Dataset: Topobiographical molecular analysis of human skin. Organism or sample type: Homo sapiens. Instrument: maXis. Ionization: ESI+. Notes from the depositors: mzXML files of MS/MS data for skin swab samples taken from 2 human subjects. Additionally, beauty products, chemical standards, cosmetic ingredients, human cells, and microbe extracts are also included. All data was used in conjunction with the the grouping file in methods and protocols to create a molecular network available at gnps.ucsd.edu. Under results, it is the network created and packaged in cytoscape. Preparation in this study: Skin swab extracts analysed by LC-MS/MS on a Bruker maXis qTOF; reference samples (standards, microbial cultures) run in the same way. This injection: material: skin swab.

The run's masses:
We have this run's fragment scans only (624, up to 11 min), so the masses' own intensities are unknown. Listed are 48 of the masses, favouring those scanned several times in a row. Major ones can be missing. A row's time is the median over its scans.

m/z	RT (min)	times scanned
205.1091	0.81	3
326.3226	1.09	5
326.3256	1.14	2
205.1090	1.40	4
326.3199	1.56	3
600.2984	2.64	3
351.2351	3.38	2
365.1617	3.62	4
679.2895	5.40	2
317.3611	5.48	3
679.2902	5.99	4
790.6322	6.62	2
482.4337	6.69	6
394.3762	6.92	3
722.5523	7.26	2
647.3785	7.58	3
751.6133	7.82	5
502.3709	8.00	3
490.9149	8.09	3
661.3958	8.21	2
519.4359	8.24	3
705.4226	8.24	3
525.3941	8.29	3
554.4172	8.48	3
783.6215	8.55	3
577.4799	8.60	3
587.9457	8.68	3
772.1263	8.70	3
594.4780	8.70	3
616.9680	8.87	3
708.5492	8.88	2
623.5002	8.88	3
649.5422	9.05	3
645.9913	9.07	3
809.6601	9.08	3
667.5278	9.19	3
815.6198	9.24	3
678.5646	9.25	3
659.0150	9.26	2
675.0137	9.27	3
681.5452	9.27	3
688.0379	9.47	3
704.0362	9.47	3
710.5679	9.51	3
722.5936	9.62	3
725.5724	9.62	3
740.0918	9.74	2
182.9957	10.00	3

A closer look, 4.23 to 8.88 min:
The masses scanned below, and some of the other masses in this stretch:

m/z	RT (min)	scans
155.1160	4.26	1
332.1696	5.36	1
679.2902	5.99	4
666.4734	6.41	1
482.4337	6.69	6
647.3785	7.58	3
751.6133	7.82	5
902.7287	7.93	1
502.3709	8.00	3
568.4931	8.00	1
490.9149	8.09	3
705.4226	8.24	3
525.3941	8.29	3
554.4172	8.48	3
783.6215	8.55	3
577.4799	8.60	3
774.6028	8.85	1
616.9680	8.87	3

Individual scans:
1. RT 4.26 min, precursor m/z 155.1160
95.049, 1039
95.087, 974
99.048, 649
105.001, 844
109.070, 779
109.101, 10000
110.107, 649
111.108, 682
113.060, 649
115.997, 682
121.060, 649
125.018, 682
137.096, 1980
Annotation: Best ion formula, uncertain: C8H15N2O+. A better scan would help confirm this.

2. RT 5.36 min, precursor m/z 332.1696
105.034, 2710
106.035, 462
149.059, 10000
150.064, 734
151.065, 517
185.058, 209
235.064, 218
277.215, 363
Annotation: Best ion formula, uncertain: C15H26NO7+. The call may need more than this one scan. (p = 0.57).
Peaks: 105.034: C7H5O+; 149.059: C9H9O2+

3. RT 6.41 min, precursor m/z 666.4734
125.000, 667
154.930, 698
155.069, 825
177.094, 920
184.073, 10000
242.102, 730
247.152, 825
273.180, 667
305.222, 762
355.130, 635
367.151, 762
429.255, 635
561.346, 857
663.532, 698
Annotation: Best ion formula, uncertain: C34H69NO9P+. (p = 0.58).
Peaks: 125.000: C2H6O4P+; 155.069: C8H11O3+; 242.102: C11H16NO5+; 247.152: C12H23O5+; 273.180: C18H25O2+; 367.151: C15H28O8P+; 429.255: C19H42O8P+

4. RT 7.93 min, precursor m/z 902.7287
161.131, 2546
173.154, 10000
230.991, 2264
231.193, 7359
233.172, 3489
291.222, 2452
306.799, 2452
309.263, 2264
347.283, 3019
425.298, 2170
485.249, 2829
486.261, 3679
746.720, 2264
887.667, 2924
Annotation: Best ion formula, uncertain: C58H96NO6+. (p = 0.58).
Peaks: 161.131: C12H17+; 173.154: C10H21O2+; 231.193: C13H27O3+; 233.172: C12H25O4+; 425.298: C28H41O3+; 486.261: C31H36NO4+; 746.720: C52H92NO+

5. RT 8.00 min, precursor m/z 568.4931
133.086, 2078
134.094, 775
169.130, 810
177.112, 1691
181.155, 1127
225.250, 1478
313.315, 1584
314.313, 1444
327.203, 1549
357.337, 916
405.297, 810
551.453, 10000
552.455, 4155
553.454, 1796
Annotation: Best ion formula, uncertain: C34H66NO5+. This ion alone may not settle the call.

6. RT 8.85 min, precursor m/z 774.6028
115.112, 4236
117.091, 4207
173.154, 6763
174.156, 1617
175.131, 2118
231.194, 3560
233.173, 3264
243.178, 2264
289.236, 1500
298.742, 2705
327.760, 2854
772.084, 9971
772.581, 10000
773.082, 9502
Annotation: Best ion formula, uncertain: C43H85NO8P+.

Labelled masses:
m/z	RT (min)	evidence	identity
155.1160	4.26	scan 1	tentatively C8H15N2O+
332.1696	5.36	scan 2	tentatively C15H26NO7+
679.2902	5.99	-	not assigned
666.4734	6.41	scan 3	tentatively C34H69NO9P+
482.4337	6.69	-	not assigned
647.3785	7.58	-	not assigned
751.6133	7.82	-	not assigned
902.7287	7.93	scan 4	tentatively C58H96NO6+
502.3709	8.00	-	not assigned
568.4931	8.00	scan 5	tentatively C34H66NO5+
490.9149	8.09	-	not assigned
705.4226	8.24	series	probably an ethoxylated polymer, in a series with steps of C2H4O
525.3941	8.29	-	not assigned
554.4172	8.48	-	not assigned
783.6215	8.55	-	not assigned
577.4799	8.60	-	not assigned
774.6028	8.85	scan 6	tentatively C43H85NO8P+
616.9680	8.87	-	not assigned